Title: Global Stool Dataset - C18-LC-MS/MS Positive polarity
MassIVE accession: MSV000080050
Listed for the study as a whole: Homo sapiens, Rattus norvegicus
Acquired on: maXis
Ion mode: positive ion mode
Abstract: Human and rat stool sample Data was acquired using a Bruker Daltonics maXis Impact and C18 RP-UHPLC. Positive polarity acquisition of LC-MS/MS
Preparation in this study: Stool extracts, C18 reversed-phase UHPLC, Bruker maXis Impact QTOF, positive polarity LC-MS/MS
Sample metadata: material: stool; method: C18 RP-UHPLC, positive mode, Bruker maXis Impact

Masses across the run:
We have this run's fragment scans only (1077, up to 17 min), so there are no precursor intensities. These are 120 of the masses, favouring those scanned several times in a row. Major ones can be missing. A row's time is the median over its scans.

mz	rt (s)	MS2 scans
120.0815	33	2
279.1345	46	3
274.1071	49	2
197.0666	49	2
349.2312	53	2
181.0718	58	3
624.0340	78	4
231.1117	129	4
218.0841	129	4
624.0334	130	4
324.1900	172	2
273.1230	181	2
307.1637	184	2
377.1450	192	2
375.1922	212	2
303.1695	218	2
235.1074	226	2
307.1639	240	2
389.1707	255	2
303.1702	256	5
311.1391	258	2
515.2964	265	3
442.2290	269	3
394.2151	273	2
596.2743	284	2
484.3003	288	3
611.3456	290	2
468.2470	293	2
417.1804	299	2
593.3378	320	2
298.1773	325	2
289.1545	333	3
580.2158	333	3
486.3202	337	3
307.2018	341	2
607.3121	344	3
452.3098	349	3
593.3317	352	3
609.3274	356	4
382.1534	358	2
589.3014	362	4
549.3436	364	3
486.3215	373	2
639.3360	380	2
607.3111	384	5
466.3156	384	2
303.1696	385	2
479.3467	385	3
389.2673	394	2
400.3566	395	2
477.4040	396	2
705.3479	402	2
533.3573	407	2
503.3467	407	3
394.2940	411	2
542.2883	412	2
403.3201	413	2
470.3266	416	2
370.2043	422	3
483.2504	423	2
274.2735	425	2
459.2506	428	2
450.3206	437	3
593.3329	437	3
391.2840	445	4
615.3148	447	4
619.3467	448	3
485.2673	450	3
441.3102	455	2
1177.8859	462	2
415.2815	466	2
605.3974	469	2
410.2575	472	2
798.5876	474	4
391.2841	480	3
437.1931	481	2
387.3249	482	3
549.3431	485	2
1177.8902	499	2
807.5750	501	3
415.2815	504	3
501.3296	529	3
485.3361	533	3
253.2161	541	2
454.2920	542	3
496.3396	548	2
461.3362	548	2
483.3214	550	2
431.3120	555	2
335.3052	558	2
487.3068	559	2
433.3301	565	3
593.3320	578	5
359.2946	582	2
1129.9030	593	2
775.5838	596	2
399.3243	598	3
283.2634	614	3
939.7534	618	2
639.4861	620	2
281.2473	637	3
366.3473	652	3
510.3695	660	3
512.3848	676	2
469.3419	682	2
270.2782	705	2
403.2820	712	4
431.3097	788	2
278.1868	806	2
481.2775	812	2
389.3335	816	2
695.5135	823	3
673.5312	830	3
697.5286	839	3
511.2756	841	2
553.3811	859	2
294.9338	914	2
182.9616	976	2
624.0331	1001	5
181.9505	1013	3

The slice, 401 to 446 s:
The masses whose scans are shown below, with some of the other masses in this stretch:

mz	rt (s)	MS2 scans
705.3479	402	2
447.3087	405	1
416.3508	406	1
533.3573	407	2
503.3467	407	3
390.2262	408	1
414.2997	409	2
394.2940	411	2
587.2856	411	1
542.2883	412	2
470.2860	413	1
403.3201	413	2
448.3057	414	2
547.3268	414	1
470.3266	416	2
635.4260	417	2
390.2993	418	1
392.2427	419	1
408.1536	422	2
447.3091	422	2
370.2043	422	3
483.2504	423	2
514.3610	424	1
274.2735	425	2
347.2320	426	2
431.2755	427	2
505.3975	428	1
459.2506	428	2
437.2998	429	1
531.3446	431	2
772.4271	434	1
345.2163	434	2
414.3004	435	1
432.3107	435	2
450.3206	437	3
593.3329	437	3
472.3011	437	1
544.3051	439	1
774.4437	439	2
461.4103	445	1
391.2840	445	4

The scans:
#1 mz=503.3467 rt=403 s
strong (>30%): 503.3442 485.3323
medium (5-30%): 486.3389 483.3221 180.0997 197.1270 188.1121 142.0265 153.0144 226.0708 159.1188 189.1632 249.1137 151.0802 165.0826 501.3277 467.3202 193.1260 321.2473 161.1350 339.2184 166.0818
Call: Tentative composition C29H47N2O5+. This scan alone may not settle the call.

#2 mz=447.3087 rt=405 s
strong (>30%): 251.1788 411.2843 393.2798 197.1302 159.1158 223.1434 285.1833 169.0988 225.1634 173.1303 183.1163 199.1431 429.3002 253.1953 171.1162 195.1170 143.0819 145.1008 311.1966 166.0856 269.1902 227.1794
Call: Tentative composition C27H43O5+.

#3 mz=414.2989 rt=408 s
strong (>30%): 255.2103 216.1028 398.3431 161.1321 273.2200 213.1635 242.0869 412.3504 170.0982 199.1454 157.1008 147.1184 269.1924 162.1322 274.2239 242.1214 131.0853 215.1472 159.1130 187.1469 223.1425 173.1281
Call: Tentative composition C26H40NO3+. Much of the strong signal is not assigned to this ion.

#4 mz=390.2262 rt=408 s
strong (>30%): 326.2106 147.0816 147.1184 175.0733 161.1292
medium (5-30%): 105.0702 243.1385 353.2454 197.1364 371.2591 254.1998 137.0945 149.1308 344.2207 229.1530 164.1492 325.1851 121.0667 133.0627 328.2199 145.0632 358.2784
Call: Mass differences fit CH2O2 to 344.2207, CH2O2 + H2O to 326.2106. Tentative composition C22H32NO5+. Much of the strong signal is not assigned to this ion.

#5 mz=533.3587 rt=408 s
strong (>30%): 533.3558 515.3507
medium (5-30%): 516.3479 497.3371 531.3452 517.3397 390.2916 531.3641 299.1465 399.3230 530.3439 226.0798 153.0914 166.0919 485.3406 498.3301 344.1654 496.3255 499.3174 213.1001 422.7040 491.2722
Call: Mass differences fit 2 H2O to 497.3371. By mass alone: 153.0914 C9H13O2+. Formula: undetermined. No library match.

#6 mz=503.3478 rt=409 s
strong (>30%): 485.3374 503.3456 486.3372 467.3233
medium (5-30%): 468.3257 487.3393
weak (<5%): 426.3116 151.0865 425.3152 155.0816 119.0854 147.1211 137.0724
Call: Mass differences fit H2O to 485.3374. Tentative composition C29H47N2O5+. This scan alone may not settle the call.

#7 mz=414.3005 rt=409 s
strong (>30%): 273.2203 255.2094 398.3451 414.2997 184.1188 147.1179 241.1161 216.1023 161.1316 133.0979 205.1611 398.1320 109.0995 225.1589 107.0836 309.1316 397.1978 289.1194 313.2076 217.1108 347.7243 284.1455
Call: Tentative composition C26H40NO3+. Much of the strong signal is not assigned to this ion.

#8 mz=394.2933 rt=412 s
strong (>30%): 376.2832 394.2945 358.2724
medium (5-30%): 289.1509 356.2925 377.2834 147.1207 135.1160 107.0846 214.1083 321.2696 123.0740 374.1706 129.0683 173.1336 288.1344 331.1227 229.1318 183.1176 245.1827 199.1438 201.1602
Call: Mass differences fit H2O to 376.2832, 2 H2O to 358.2724. Tentative composition C23H40NO4+. Much of the strong signal is not assigned to this ion.

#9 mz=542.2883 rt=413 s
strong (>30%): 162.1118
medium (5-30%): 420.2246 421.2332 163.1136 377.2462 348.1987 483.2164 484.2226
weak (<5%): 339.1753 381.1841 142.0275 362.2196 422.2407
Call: Ranked ion formulas (unconfirmed): C26H44N3O7S+ 0.13. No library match.

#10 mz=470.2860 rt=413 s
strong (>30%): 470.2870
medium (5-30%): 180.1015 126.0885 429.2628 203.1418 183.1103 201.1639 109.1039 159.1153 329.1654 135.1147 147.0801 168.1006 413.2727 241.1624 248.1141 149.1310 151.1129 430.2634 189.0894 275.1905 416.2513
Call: Likely formula C26H41NO5 ([M+Na]+, ion C26H41NNaO5+). Likely class: Steroids and steroid derivatives. This ion alone may not settle the call.

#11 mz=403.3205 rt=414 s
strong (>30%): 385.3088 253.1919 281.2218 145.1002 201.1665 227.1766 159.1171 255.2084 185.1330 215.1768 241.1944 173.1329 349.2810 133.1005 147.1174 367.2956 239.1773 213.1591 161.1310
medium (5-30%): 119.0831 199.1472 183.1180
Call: Mass differences fit H2O to 385.3088. Likely CC(CCC(O)CCO)C1CCC2C3C(O)CC4CC(O)CCC4(C)C3CC(O)C12C or a close isomer (C26H46O5, [M+H-2H2O]+).

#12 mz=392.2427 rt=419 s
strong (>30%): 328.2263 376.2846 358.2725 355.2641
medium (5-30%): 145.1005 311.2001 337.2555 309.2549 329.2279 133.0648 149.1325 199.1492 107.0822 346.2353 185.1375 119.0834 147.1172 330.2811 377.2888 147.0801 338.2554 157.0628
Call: Mass differences fit CH2O2 to 346.2353, CH2O2 + H2O to 328.2263. Ion formula C22H34NO5+; adduct and structure open. Much of the strong signal is not assigned to this ion.

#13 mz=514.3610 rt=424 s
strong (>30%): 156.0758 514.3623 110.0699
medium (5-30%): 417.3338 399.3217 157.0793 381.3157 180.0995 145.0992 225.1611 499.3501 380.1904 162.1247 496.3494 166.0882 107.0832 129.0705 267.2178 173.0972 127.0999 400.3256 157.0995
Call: Mass differences fit H2O to 496.3494. By mass alone: 156.0758 C6H10N3O2+. Formula: undetermined. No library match.

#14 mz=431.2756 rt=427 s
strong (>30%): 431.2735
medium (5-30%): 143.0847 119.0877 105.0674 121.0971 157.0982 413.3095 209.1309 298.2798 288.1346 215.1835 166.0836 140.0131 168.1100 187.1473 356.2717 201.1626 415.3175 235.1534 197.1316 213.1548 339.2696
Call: Tentative composition C24H40NaO5+. This scan alone may not settle the call. Much of the strong signal is not assigned to this ion.

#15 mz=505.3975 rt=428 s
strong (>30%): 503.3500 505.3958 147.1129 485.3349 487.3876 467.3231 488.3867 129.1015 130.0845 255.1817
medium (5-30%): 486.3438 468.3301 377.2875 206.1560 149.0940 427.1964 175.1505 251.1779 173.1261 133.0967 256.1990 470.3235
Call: Mass differences fit H2O to 487.3876. Tentative composition C30H53N2O4+. This scan alone may not settle the call. Much of the strong signal is not assigned to this ion.

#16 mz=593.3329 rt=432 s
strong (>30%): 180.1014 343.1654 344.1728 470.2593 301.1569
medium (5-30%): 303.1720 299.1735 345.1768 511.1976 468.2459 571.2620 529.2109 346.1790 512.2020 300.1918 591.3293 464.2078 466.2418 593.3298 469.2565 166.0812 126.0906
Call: Likely formula C33H44N4O6 ([M+H]+, ion C33H45N4O6+). Likely class: Tetrapyrroles and derivatives.
Chance of each structure for C33H44N4O6 [M+H]+: 47% Urobilinogen, CCC1=C(C)C(Cc2[nH]c(Cc3[nH]c(CC4NC(=O)C(C)=C4CC)c(C)c3CCC(=O)O)c(CCC(=O)O)c2C)NC1=O | 53% something else

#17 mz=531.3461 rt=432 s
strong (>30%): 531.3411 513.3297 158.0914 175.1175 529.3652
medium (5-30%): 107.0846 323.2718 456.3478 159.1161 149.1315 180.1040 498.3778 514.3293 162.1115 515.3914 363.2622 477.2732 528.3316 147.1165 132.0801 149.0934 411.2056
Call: By mass alone: 159.1161 C12H15+, 158.0914 C6H12N3O2+, 149.1315 C11H17+, 147.1165 C11H15+, 107.0846 C8H11+. Formula: undetermined. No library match.

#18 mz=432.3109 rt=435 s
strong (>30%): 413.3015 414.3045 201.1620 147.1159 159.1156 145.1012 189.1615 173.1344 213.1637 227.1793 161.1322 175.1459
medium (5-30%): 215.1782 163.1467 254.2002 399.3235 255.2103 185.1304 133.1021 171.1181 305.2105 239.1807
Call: Ion formula C26H42NO4+; adduct and structure open. Likely class: Steroids and steroid derivatives.

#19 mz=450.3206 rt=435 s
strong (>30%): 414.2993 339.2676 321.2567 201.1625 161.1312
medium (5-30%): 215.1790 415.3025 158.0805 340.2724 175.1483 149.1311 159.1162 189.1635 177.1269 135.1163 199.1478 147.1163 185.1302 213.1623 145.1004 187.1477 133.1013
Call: Mass differences fit 2 H2O to 414.2993. [M+H]+ of C26H43NO5, probably Glycoursodeoxycholic acid, CC(CCC(=O)NCC(=O)O)C1CCC2C3C(O)CC4CC(O)CCC4(C)C3CCC12C. Likely class: Steroids and steroid derivatives.
Chance of each structure for C26H43NO5 [M+H]+: 84% Glycoursodeoxycholic acid, CC(CCC(=O)NCC(=O)O)C1CCC2C3C(O)CC4CC(O)CCC4(C)C3CCC12C | 3% glycodeoxycholic acid, CC(CCC(=O)NCC(=O)O)C1CCC2C3CCC4CC(O)CCC4(C)C3CC(O)C12C | 13% something else

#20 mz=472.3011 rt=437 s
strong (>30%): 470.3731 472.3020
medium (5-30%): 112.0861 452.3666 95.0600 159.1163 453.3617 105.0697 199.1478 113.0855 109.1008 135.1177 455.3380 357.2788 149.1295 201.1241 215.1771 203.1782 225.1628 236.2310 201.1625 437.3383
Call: Elutes with scan 19, and the two masses fit one molecule, C26H43NO5, as [M+H]+ there and [M+Na]+ here. So this ion is probably C26H43NNaO5+.

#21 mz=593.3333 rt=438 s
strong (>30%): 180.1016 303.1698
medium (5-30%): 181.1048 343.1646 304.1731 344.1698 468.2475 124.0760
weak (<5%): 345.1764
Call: [M+H]+ of C33H44N4O6; best candidate, uncertain: Urobilinogen, CCC1=C(C)C(Cc2[nH]c(Cc3[nH]c(CC4NC(=O)C(C)=C4CC)c(C)c3CCC(=O)O)c(CCC(=O)O)c2C)NC1=O. Likely class: Tetrapyrroles and derivatives.
Chance of each structure for C33H44N4O6 [M+H]+: 65% Urobilinogen, CCC1=C(C)C(Cc2[nH]c(Cc3[nH]c(CC4NC(=O)C(C)=C4CC)c(C)c3CCC(=O)O)c(CCC(=O)O)c2C)NC1=O | 6% CCC1=C(C)C(Cc2[nH]c(Cc3[nH]c(CC4NC(=O)C(CC)=C4C)c(C)c3CCC(=O)O)c(CCC(=O)O)c2C)NC1=O | 29% something else

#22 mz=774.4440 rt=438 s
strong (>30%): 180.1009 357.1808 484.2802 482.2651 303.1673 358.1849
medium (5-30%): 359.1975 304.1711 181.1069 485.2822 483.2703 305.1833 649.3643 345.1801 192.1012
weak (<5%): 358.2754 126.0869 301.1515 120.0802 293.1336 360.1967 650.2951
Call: Tentative composition C43H60N5O8+.

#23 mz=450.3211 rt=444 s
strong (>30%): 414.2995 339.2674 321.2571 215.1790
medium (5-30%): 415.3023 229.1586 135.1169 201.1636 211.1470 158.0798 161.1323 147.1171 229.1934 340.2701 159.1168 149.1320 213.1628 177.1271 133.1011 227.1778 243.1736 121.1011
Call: Mass differences fit 2 H2O to 414.2995. [M+H]+ of C26H43NO5, probably Glycoursodeoxycholic acid, CC(CCC(=O)NCC(=O)O)C1CCC2C3C(O)CC4CC(O)CCC4(C)C3CCC12C. Likely class: Steroids and steroid derivatives.
Chance of each structure for C26H43NO5 [M+H]+: 82% Glycoursodeoxycholic acid, CC(CCC(=O)NCC(=O)O)C1CCC2C3C(O)CC4CC(O)CCC4(C)C3CCC12C | 3% glycodeoxycholic acid, CC(CCC(=O)NCC(=O)O)C1CCC2C3CCC4CC(O)CCC4(C)C3CC(O)C12C | 15% something else

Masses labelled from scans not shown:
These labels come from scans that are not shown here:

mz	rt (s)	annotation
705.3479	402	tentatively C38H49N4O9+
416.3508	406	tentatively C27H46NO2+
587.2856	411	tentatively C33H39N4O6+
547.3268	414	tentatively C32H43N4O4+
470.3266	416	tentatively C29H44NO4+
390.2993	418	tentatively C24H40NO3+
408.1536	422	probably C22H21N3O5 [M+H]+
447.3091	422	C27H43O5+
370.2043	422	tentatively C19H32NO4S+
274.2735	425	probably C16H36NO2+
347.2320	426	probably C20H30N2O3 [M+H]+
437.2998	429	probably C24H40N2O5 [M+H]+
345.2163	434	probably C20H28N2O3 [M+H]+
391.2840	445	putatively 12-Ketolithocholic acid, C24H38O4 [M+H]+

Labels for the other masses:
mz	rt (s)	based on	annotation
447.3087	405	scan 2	tentatively C27H43O5+
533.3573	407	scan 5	not assigned
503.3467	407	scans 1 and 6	tentatively C29H47N2O5+
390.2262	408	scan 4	tentatively C22H32NO5+ (the spectrum may be mixed)
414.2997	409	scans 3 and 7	tentatively C26H40NO3+ (the spectrum may be mixed)
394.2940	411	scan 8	tentatively C23H40NO4+ (the spectrum may be mixed)
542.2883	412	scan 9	not assigned
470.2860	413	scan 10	probably C26H41NO5 [M+Na]+
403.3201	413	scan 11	likely CC(CCC(O)CCO)C1CCC2C3C(O)CC4CC(O)CCC4(C)C3CC(O)C12C or an isomer, C26H46O5 [M+H-2H2O]+
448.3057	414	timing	probably [M+H]+ of the molecule that gives 470.2860 (C26H41NO5)
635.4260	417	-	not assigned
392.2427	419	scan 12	probably C22H34NO5+ (the spectrum may be mixed)
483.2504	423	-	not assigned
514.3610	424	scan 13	not assigned
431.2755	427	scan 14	tentatively C24H40NaO5+ (the spectrum may be mixed)
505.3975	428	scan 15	tentatively C30H53N2O4+ (the spectrum may be mixed)
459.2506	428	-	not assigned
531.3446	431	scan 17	not assigned
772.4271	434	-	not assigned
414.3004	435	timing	probably [M+H-2H2O]+ of the molecule that gives 450.3206 (likely Glycoursodeoxycholic acid)
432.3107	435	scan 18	C26H42NO4+
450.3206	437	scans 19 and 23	likely Glycoursodeoxycholic acid, C26H43NO5 [M+H]+
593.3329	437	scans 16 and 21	tentatively Urobilinogen, C33H44N4O6 [M+H]+
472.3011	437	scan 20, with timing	probably [M+Na]+ of the molecule that gives 450.3206 (likely Glycoursodeoxycholic acid)
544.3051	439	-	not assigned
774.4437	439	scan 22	tentatively C43H60N5O8+
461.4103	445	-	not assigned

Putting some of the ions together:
- At 413 s, 2 masses probably come from one molecule, C26H41NO5: 470.2860 [M+Na]+ and 448.3057 [M+H]+.
- At 437 s, 3 masses probably come from one molecule, likely Glycoursodeoxycholic acid (C26H43NO5): 450.3206 [M+H]+, 472.3011 [M+Na]+ and 414.3004 [M+H-2H2O]+.